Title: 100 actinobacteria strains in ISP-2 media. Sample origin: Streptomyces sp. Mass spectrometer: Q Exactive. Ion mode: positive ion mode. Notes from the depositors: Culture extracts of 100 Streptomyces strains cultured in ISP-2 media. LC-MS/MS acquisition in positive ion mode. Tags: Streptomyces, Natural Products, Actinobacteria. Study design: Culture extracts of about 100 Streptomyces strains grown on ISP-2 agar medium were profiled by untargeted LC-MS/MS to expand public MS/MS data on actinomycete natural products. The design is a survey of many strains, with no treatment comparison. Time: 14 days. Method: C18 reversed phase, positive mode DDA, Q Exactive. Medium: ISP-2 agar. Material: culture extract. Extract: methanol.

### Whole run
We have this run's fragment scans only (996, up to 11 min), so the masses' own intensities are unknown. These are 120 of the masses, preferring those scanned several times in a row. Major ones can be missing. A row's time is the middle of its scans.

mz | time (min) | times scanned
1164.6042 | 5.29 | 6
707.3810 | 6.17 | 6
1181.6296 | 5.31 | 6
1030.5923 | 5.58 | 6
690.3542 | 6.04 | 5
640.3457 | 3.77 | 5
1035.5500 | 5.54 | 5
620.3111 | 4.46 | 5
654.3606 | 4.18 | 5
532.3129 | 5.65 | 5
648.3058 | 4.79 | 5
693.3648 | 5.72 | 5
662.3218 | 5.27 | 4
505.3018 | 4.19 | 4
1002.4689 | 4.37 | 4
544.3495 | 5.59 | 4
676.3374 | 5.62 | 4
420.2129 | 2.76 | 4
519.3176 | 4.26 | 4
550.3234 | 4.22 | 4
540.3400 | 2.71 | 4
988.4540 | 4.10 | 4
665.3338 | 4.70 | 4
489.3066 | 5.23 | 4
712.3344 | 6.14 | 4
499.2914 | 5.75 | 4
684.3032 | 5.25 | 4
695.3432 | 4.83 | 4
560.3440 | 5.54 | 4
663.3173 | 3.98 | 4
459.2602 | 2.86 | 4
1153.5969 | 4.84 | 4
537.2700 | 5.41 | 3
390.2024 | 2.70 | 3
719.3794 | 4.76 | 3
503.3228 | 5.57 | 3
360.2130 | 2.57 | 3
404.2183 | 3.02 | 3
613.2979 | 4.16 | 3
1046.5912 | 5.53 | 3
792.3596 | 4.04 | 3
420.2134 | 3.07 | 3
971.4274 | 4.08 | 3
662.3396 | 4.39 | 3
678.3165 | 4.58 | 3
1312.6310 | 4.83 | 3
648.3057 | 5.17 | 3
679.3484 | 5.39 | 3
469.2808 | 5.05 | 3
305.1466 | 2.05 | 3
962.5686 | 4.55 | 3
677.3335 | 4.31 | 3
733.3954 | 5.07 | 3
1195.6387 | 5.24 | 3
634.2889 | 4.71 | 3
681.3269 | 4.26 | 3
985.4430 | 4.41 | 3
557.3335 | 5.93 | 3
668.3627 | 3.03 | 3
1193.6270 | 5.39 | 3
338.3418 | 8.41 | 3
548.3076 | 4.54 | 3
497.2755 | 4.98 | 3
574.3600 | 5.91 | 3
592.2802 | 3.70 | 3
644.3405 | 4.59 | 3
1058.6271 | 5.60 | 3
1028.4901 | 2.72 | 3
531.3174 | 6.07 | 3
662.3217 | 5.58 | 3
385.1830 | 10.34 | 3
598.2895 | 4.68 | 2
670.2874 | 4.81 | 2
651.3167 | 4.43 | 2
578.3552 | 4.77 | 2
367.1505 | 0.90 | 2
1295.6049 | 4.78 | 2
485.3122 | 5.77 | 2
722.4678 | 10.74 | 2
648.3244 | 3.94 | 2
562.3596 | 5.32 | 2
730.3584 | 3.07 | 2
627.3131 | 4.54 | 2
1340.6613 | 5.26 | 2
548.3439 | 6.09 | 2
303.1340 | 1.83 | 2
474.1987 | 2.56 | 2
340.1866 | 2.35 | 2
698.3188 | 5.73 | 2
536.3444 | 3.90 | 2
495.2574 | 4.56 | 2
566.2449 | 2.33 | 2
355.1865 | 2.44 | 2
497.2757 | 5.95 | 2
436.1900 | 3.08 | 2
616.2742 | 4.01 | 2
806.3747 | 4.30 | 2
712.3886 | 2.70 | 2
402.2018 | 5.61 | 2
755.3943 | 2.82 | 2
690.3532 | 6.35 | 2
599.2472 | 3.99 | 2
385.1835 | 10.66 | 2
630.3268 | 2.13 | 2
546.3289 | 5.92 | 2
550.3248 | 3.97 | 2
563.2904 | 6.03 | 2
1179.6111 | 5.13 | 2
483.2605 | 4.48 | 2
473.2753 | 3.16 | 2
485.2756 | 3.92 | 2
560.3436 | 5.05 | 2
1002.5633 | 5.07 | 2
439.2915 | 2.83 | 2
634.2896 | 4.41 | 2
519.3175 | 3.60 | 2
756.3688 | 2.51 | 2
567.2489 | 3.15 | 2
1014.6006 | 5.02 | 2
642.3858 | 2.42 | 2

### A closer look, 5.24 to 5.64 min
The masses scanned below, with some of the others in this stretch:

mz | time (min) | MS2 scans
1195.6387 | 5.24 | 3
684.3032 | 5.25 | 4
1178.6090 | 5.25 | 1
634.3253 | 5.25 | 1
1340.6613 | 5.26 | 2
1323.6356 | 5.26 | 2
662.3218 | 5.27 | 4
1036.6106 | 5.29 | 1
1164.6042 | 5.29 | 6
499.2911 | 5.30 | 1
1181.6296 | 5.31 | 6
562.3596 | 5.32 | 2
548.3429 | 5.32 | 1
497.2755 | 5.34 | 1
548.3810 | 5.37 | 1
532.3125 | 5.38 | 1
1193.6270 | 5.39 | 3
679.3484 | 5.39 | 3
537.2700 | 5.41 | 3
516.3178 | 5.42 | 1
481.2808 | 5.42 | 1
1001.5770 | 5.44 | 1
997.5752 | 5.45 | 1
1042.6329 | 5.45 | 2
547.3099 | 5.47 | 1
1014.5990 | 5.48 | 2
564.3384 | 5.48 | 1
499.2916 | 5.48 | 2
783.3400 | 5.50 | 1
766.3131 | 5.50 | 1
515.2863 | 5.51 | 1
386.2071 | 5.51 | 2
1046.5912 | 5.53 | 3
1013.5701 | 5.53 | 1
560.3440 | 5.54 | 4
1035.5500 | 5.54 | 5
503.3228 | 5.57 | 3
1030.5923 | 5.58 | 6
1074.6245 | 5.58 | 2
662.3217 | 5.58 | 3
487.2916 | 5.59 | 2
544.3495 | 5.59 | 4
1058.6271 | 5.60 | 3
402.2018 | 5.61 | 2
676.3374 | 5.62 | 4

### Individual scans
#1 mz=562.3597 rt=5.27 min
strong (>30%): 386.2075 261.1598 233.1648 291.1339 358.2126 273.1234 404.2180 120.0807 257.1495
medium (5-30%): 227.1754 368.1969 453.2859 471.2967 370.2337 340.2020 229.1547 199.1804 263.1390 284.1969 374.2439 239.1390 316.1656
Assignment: Composition C29H48N5O6+; not identified further. (p = 0.95).
Fragment ions: 471.2967 C26H39N4O4+ (loss of C3H9NO2); 453.2859 C26H37N4O3+; 404.2180 C21H30N3O5+; 386.2075 C21H28N3O4+; 374.2439 C21H32N3O3+; 370.2337 C18H32N3O5+; 368.1969 C23H28O4+•; 358.2126 C20H28N3O3+; 340.2020 C20H26N3O2+; 316.1656 C17H22N3O3+; 291.1339 C15H19N2O4+; 284.1969 C14H26N3O3+; 273.1234 C15H17N2O3+; 263.1390 C14H19N2O3+; 261.1598 C15H21N2O2+; 257.1495 C12H21N2O4+; 239.1390 C12H19N2O3+; 233.1648 C14H21N2O+; 229.1547 C11H21N2O3+; 227.1754 C12H23N2O2+; 199.1804 C11H23N2O+

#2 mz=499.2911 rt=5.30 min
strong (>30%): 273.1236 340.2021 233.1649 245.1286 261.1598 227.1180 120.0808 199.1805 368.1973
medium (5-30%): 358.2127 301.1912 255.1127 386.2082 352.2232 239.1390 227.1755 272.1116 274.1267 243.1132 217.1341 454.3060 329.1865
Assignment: Likely formula C27H38N4O5 ([M+H]+, ion C27H39N4O5+). (p = 0.96).
Fragment ions: 386.2082 C21H28N3O4+; 368.1973 C21H26N3O3+; 358.2127 C20H28N3O3+; 352.2232 C18H30N3O4+; 340.2021 C20H26N3O2+; 329.1865 C19H25N2O3+; 301.1912 C18H25N2O2+; 273.1236 C15H17N2O3+; 272.1116 C10H16N4O5+•; 261.1598 C15H21N2O2+; 255.1127 C15H15N2O2+; 245.1286 C14H17N2O2+; 243.1132 C14H15N2O2+; 239.1390 C12H19N2O3+; 233.1649 C14H21N2O+; 227.1755 C12H23N2O2+; 227.1180 C14H15N2O+; 217.1341 C13H17N2O+; 199.1805 C11H23N2O+

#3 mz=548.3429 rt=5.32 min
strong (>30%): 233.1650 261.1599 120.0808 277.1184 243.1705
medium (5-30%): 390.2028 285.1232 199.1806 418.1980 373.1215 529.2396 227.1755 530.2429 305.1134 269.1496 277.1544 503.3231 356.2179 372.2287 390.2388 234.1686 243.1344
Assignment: Best ion formula, uncertain: C28H46N5O6+. (p = 0.76).
Fragment ions: 503.3231 C27H43N4O5+ (loss of CH3NO); 418.1980 C21H28N3O6+; 390.2388 C21H32N3O4+; 390.2028 C20H28N3O5+; 372.2287 C21H30N3O3+; 356.2179 C17H30N3O5+; 305.1134 C15H17N2O5+; 285.1232 C16H17N2O3+; 277.1544 C15H21N2O3+; 277.1184 C14H17N2O4+; 269.1496 C13H21N2O4+; 261.1599 C15H21N2O2+; 243.1705 C12H23N2O3+; 243.1344 C11H19N2O4+; 233.1650 C14H21N2O+; 227.1755 C12H23N2O2+; 199.1806 C11H23N2O+

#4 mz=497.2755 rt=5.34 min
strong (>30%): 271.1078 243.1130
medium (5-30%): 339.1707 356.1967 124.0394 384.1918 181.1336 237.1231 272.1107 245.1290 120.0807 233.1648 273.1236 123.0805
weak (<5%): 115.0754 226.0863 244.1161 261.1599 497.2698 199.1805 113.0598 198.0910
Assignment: Best ion formula, uncertain: C27H37N4O5+. (p = 0.72).
Fragment ions: 384.1918 C21H26N3O4+; 356.1967 C20H26N3O3+; 339.1707 C20H23N2O3+; 273.1236 C15H17N2O3+; 271.1078 C15H15N2O3+; 245.1290 C14H17N2O2+; 243.1130 C14H15N2O2+; 237.1231 C12H17N2O3+; 233.1648 C14H21N2O+; 226.0863 C14H12NO2+; 181.1336 C10H17N2O+; 124.0394 C6H6NO2+; 123.0805 C8H11O+; 115.0754 C6H11O2+

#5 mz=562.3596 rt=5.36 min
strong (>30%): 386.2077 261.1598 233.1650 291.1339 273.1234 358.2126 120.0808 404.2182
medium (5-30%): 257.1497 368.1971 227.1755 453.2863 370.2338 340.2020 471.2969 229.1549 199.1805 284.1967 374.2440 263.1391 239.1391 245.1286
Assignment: Composition C29H48N5O6+; not identified further. (p = 0.95).
Fragment ions: 471.2969 C26H39N4O4+ (loss of C3H9NO2); 453.2863 C26H37N4O3+; 404.2182 C21H30N3O5+; 386.2077 C21H28N3O4+; 374.2440 C21H32N3O3+; 370.2338 C18H32N3O5+; 368.1971 C23H28O4+•; 358.2126 C20H28N3O3+; 340.2020 C20H26N3O2+; 291.1339 C15H19N2O4+; 284.1967 C14H26N3O3+; 273.1234 C15H17N2O3+; 263.1391 C14H19N2O3+; 261.1598 C15H21N2O2+; 257.1497 C12H21N2O4+; 245.1286 C14H17N2O2+; 239.1391 C12H19N2O3+; 233.1650 C14H21N2O+; 229.1549 C11H21N2O3+; 227.1755 C12H23N2O2+; 199.1805 C11H23N2O+

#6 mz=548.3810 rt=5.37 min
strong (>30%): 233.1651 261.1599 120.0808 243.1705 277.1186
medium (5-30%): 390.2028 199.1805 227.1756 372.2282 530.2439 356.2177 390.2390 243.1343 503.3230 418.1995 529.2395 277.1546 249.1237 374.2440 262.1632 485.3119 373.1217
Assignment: Best ion formula, uncertain: C29H50N5O5+. (p = 0.56).
Fragment ions: 503.3230 C27H43N4O5+ (loss of C2H7N); 485.3119 C27H41N4O4+; 390.2390 C21H32N3O4+; 390.2028 C20H28N3O5+; 374.2440 C21H32N3O3+; 372.2282 C21H30N3O3+; 356.2177 C17H30N3O5+; 277.1546 C15H21N2O3+; 277.1186 C14H17N2O4+; 261.1599 C15H21N2O2+; 249.1237 C13H17N2O3+; 243.1705 C12H23N2O3+; 243.1343 C11H19N2O4+; 233.1651 C14H21N2O+; 227.1756 C12H23N2O2+; 199.1805 C11H23N2O+

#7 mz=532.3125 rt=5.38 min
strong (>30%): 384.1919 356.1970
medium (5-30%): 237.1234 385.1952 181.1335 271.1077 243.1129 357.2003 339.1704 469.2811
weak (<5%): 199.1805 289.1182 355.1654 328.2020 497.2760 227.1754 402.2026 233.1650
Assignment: Likely formula C27H38N4O6 ([M+NH4]+, ion C27H42N5O6+). (p = 0.86).
Fragment ions: 469.2811 C26H37N4O4+ (loss of CH5NO2); 384.1919 C21H26N3O4+; 356.1970 C20H26N3O3+; 339.1704 C20H23N2O3+; 271.1077 C15H15N2O3+; 243.1129 C14H15N2O2+; 237.1234 C12H17N2O3+; 199.1805 C11H23N2O+; 181.1335 C10H17N2O+

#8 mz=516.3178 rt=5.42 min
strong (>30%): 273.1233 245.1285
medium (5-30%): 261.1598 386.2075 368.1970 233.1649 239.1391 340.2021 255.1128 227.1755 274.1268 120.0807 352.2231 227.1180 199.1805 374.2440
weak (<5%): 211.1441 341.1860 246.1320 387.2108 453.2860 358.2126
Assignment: Likely formula C27H38N4O5 ([M+NH4]+, ion C27H42N5O5+). (p = 0.97).
Fragment ions: 386.2075 C21H28N3O4+; 374.2440 C21H32N3O3+; 368.1970 C21H26N3O3+; 352.2231 C18H30N3O4+; 341.1860 C20H25N2O3+; 340.2021 C20H26N3O2+; 273.1233 C15H17N2O3+; 261.1598 C15H21N2O2+; 255.1128 C15H15N2O2+; 245.1285 C14H17N2O2+; 239.1391 C12H19N2O3+; 233.1649 C14H21N2O+; 227.1755 C12H23N2O2+; 227.1180 C14H15N2O+; 211.1441 C11H19N2O2+; 199.1805 C11H23N2O+

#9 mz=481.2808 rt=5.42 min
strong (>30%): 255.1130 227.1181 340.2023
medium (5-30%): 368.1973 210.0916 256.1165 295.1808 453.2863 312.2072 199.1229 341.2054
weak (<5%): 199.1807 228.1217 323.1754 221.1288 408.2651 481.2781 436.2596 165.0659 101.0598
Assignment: Elutes with scan 8, and together they fit one molecule, C27H38N4O5, as [M+NH4]+ there and [M+H-H2O]+ here. That would make the ion C27H37N4O4+.
Fragment ions: 481.2781 C27H37N4O4+ (precursor); 453.2863 C26H37N4O3+ (loss of CO); 368.1973 C21H26N3O3+; 340.2023 C20H26N3O2+; 312.2072 C19H26N3O+; 295.1808 C19H23N2O+; 255.1130 C15H15N2O2+; 227.1181 C14H15N2O+; 210.0916 C14H12NO+; 199.1807 C11H23N2O+; 199.1229 C13H15N2+

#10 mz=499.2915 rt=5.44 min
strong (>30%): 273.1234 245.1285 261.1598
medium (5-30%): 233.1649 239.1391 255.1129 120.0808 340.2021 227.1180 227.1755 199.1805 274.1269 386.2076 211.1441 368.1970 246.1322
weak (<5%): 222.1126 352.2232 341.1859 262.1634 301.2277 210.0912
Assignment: Appears at about the same time as scan 8, and the two masses fit one molecule, C27H38N4O5, as [M+NH4]+ there and [M+H]+ here. So this ion is probably C27H39N4O5+.
Fragment ions: 386.2076 C21H28N3O4+; 368.1970 C21H26N3O3+; 340.2021 C20H26N3O2+; 273.1234 C15H17N2O3+; 261.1598 C15H21N2O2+; 255.1129 C15H15N2O2+; 245.1285 C14H17N2O2+; 239.1391 C12H19N2O3+; 233.1649 C14H21N2O+; 227.1755 C12H23N2O2+; 227.1180 C14H15N2O+; 211.1441 C11H19N2O2+; 199.1805 C11H23N2O+

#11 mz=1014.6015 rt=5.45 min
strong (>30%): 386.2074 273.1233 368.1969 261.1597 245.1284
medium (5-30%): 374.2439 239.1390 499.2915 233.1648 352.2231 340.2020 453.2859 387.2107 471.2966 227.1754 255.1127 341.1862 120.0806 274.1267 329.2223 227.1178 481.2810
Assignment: Comes out with scan 8, and the two masses fit one molecule, C27H38N4O5, as [M+NH4]+ there and [2M+NH4]+ here. So this ion is probably C54H80N9O10+.
Fragment ions: 374.2439 C21H32N3O3+; 368.1969 C21H26N3O3+; 341.1862 C20H25N2O3+; 340.2020 C20H26N3O2+; 329.2223 C20H29N2O2+; 273.1233 C15H17N2O3+; 261.1597 C15H21N2O2+; 255.1127 C15H15N2O2+; 245.1284 C14H17N2O2+; 239.1390 C12H19N2O3+; 233.1648 C14H21N2O+; 227.1754 C12H23N2O2+; 227.1178 C14H15N2O+

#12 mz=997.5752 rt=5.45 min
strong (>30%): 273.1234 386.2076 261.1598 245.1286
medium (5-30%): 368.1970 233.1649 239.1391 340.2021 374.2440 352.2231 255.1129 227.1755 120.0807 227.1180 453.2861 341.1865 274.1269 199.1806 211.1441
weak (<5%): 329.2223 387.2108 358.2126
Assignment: Comes out with scan 8, and together they fit one molecule, C27H38N4O5, as [M+NH4]+ there and [2M+H]+ here. So this ion is probably C54H77N8O10+.
Fragment ions: 374.2440 C21H32N3O3+; 368.1970 C21H26N3O3+; 341.1865 C20H25N2O3+; 340.2021 C20H26N3O2+; 329.2223 C20H29N2O2+; 273.1234 C15H17N2O3+; 261.1598 C15H21N2O2+; 255.1129 C15H15N2O2+; 245.1286 C14H17N2O2+; 239.1391 C12H19N2O3+; 233.1649 C14H21N2O+; 227.1755 C12H23N2O2+; 227.1180 C14H15N2O+; 211.1441 C11H19N2O2+; 199.1806 C11H23N2O+

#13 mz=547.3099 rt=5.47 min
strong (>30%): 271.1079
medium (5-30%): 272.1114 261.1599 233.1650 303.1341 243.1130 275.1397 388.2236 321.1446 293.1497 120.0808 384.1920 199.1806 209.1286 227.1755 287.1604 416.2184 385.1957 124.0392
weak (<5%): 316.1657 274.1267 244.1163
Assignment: Best ion formula, uncertain: C28H43N4O7+. This ion alone may not settle the call. (p = 0.71).
Fragment ions: 416.2184 C22H30N3O5+; 388.2236 C21H30N3O4+; 384.1920 C21H26N3O4+; 321.1446 C16H21N2O5+; 316.1657 C17H22N3O3+; 303.1341 C16H19N2O4+; 293.1497 C15H21N2O4+; 287.1604 C13H23N2O5+; 275.1397 C15H19N2O3+; 271.1079 C15H15N2O3+; 261.1599 C15H21N2O2+; 243.1130 C14H15N2O2+; 233.1650 C14H21N2O+; 227.1755 C12H23N2O2+; 209.1286 C11H17N2O2+; 199.1806 C11H23N2O+; 124.0392 C6H6NO2+

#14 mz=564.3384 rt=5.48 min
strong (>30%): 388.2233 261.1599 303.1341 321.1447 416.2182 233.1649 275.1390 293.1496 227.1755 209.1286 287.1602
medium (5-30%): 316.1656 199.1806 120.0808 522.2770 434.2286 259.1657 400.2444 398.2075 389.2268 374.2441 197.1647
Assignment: Likely formula C28H42N4O7 ([M+NH4]+, ion C28H46N5O7+). (p = 0.98).
Fragment ions: 434.2286 C22H32N3O6+; 416.2182 C22H30N3O5+; 400.2444 C19H34N3O6+; 398.2075 C24H30O5+•; 388.2233 C21H30N3O4+; 374.2441 C21H32N3O3+; 321.1447 C16H21N2O5+; 316.1656 C17H22N3O3+; 303.1341 C16H19N2O4+; 293.1496 C15H21N2O4+; 287.1602 C13H23N2O5+; 275.1390 C15H19N2O3+; 261.1599 C15H21N2O2+; 259.1657 C12H23N2O4+; 233.1649 C14H21N2O+; 227.1755 C12H23N2O2+; 209.1286 C11H17N2O2+; 199.1806 C11H23N2O+; 197.1647 C11H21N2O+

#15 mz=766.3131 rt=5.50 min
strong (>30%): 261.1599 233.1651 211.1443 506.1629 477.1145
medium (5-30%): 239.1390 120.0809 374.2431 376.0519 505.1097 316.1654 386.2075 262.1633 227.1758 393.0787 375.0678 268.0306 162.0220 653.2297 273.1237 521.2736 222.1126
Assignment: No confident formula. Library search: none.

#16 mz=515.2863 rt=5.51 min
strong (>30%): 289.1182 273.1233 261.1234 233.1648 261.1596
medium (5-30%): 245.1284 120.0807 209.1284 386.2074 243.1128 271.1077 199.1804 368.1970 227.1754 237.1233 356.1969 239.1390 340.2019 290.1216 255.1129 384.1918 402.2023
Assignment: Likely formula C27H38N4O6 ([M+H]+, ion C27H39N4O6+). (p = 0.98).
Fragment ions: 402.2023 C21H28N3O5+; 386.2074 C21H28N3O4+; 384.1918 C21H26N3O4+; 368.1970 C21H26N3O3+; 356.1969 C20H26N3O3+; 340.2019 C20H26N3O2+; 289.1182 C15H17N2O4+; 273.1233 C15H17N2O3+; 271.1077 C15H15N2O3+; 261.1596 C15H21N2O2+; 261.1234 C14H17N2O3+; 255.1129 C15H15N2O2+; 245.1284 C14H17N2O2+; 243.1128 C14H15N2O2+; 239.1390 C12H19N2O3+; 237.1233 C12H17N2O3+; 233.1648 C14H21N2O+; 227.1754 C12H23N2O2+; 209.1284 C11H17N2O2+; 199.1804 C11H23N2O+

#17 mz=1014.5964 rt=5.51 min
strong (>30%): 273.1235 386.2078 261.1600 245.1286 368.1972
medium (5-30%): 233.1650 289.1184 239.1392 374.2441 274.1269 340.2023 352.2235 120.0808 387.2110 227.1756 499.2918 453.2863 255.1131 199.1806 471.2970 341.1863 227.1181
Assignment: Appears at about the same time as scan 8, and the two masses fit one molecule, C27H38N4O5, as [M+NH4]+ there and [2M+NH4]+ here. So this ion is probably C54H80N9O10+.
Fragment ions: 374.2441 C21H32N3O3+; 368.1972 C21H26N3O3+; 341.1863 C20H25N2O3+; 340.2023 C20H26N3O2+; 273.1235 C15H17N2O3+; 261.1600 C15H21N2O2+; 255.1131 C15H15N2O2+; 245.1286 C14H17N2O2+; 239.1392 C12H19N2O3+; 233.1650 C14H21N2O+; 227.1756 C12H23N2O2+; 227.1181 C14H15N2O+; 199.1806 C11H23N2O+

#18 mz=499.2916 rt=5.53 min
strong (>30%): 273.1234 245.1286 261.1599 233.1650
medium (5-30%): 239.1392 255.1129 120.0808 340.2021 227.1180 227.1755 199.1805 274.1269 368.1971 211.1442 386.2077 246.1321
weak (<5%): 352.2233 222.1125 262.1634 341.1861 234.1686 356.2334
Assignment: Appears at about the same time as scan 8, and together they fit one molecule, C27H38N4O5, as [M+NH4]+ there and [M+H]+ here. The ion is then C27H39N4O5+.
Fragment ions: 386.2077 C21H28N3O4+; 368.1971 C21H26N3O3+; 340.2021 C20H26N3O2+; 273.1234 C15H17N2O3+; 261.1599 C15H21N2O2+; 255.1129 C15H15N2O2+; 245.1286 C14H17N2O2+; 239.1392 C12H19N2O3+; 233.1650 C14H21N2O+; 227.1755 C12H23N2O2+; 227.1180 C14H15N2O+; 211.1442 C11H19N2O2+; 199.1805 C11H23N2O+

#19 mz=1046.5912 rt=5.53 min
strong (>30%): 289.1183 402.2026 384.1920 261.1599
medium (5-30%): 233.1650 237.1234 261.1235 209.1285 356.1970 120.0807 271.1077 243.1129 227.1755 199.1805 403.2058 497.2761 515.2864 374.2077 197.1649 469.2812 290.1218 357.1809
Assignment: Likely formula C27H38N4O6 ([2M+NH4]+, ion C54H80N9O12+). This ion alone may not settle the call. (p = 0.81).
Fragment ions: 356.1970 C20H26N3O3+; 271.1077 C15H15N2O3+; 261.1599 C15H21N2O2+; 261.1235 C14H17N2O3+; 243.1129 C14H15N2O2+; 237.1234 C12H17N2O3+; 233.1650 C14H21N2O+; 227.1755 C12H23N2O2+; 209.1285 C11H17N2O2+; 199.1805 C11H23N2O+; 197.1649 C11H21N2O+

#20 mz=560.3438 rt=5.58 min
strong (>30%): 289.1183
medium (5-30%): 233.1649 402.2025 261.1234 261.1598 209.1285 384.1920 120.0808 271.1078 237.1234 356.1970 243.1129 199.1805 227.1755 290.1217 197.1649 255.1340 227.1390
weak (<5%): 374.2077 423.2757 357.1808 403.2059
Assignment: Best ion formula, uncertain: C29H46N5O6+. (p = 0.72).
Fragment ions: 402.2025 C21H28N3O5+; 384.1920 C21H26N3O4+; 374.2077 C20H28N3O4+; 356.1970 C20H26N3O3+; 289.1183 C15H17N2O4+; 271.1078 C15H15N2O3+; 261.1598 C15H21N2O2+; 261.1234 C14H17N2O3+; 255.1340 C12H19N2O4+; 243.1129 C14H15N2O2+; 237.1234 C12H17N2O3+; 233.1649 C14H21N2O+; 227.1755 C12H23N2O2+; 227.1390 C11H19N2O3+; 209.1285 C11H17N2O2+; 199.1805 C11H23N2O+; 197.1649 C11H21N2O+

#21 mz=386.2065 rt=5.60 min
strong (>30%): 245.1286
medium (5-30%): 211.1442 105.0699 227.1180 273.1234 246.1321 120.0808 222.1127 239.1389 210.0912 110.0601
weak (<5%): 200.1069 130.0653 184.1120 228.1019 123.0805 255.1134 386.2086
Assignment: Composition C21H28N3O4+; not identified further. Possibly formed in the source. (p = 0.95).
Fragment ions: 386.2086 C21H28N3O4+ (precursor); 273.1234 C15H17N2O3+; 245.1286 C14H17N2O2+; 239.1389 C12H19N2O3+; 227.1180 C14H15N2O+; 222.1127 C12H16NO3+; 211.1442 C11H19N2O2+; 210.0912 C14H12NO+; 200.1069 C13H14NO+; 110.0601 C6H8NO+; 105.0699 C8H9+

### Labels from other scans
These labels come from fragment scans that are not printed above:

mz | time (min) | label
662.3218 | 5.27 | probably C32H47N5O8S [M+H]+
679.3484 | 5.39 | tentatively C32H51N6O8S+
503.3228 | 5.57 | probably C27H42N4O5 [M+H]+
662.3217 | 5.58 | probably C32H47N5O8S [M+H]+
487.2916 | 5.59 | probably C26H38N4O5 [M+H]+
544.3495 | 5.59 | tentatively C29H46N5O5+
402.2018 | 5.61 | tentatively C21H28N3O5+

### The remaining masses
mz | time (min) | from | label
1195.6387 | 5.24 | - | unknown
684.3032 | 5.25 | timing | probably [M+Na]+ of the molecule that gives 662.3218 (C32H47N5O8S)
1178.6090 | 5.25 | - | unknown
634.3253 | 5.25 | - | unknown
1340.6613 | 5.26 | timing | probably [2M+NH4]+ of the molecule that gives 662.3218 (C32H47N5O8S)
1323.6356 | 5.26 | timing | probably [2M+H]+ of the molecule that gives 662.3218 (C32H47N5O8S)
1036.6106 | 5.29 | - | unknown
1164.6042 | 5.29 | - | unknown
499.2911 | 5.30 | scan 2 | probably C27H38N4O5 [M+H]+
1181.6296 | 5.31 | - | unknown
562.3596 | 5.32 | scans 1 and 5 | C29H48N5O6+
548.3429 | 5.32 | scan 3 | tentatively C28H46N5O6+
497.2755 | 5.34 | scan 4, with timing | probably [M+H-H2O]+ of the molecule that gives 532.3125 (C27H38N4O6)
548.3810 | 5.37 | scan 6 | tentatively C29H50N5O5+
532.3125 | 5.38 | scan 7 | probably C27H38N4O6 [M+NH4]+
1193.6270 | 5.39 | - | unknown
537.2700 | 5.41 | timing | probably [M+Na]+ of the molecule that gives 532.3125 (C27H38N4O6)
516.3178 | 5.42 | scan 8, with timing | probably [M+NH4]+ of the molecule that gives 499.2916 (C27H38N4O5)
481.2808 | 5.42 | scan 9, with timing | probably [M+H-H2O]+ of the molecule that gives 499.2916 (C27H38N4O5)
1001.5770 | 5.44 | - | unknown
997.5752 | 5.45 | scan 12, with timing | probably [2M+H]+ of the molecule that gives 499.2916 (C27H38N4O5)
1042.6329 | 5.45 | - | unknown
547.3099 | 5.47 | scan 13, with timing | probably [M+H]+ of the molecule that gives 564.3384 (C28H42N4O7)
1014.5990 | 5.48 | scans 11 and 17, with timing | probably [2M+NH4]+ of the molecule that gives 499.2916 (C27H38N4O5)
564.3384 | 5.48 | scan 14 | probably C28H42N4O7 [M+NH4]+
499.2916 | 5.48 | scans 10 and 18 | probably C27H38N4O5 [M+H]+
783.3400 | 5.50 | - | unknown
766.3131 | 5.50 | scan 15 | unknown
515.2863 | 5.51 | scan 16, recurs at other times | probably C27H38N4O6 [M+H]+ (perhaps background, or a peak's tail)
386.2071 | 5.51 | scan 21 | C21H28N3O4+
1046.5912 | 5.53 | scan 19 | probably C27H38N4O6 [2M+NH4]+
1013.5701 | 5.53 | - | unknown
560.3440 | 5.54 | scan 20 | tentatively C29H46N5O6+
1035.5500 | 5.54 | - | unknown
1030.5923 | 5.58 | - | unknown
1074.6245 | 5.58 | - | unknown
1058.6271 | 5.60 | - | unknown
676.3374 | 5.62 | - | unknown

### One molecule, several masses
- At 5.27 min, 4 masses probably come from one molecule, C32H47N5O8S: 662.3218 [M+H]+, 684.3032 [M+Na]+, 1323.6356 [2M+H]+ and 1340.6613 [2M+NH4]+.
- At 5.38 min, 3 masses probably come from one molecule, C27H38N4O6: 532.3125 [M+NH4]+, 537.2700 [M+Na]+ and 497.2755 [M+H-H2O]+.
- At 5.48 min, 2 masses probably come from one molecule, C28H42N4O7: 564.3384 [M+NH4]+ and 547.3099 [M+H]+.
- At 5.48 min, 5 masses probably come from one molecule, C27H38N4O5: 499.2916 [M+H]+, 516.3178 [M+NH4]+, 481.2808 [M+H-H2O]+, 997.5752 [2M+H]+ and 1014.5990 [2M+NH4]+.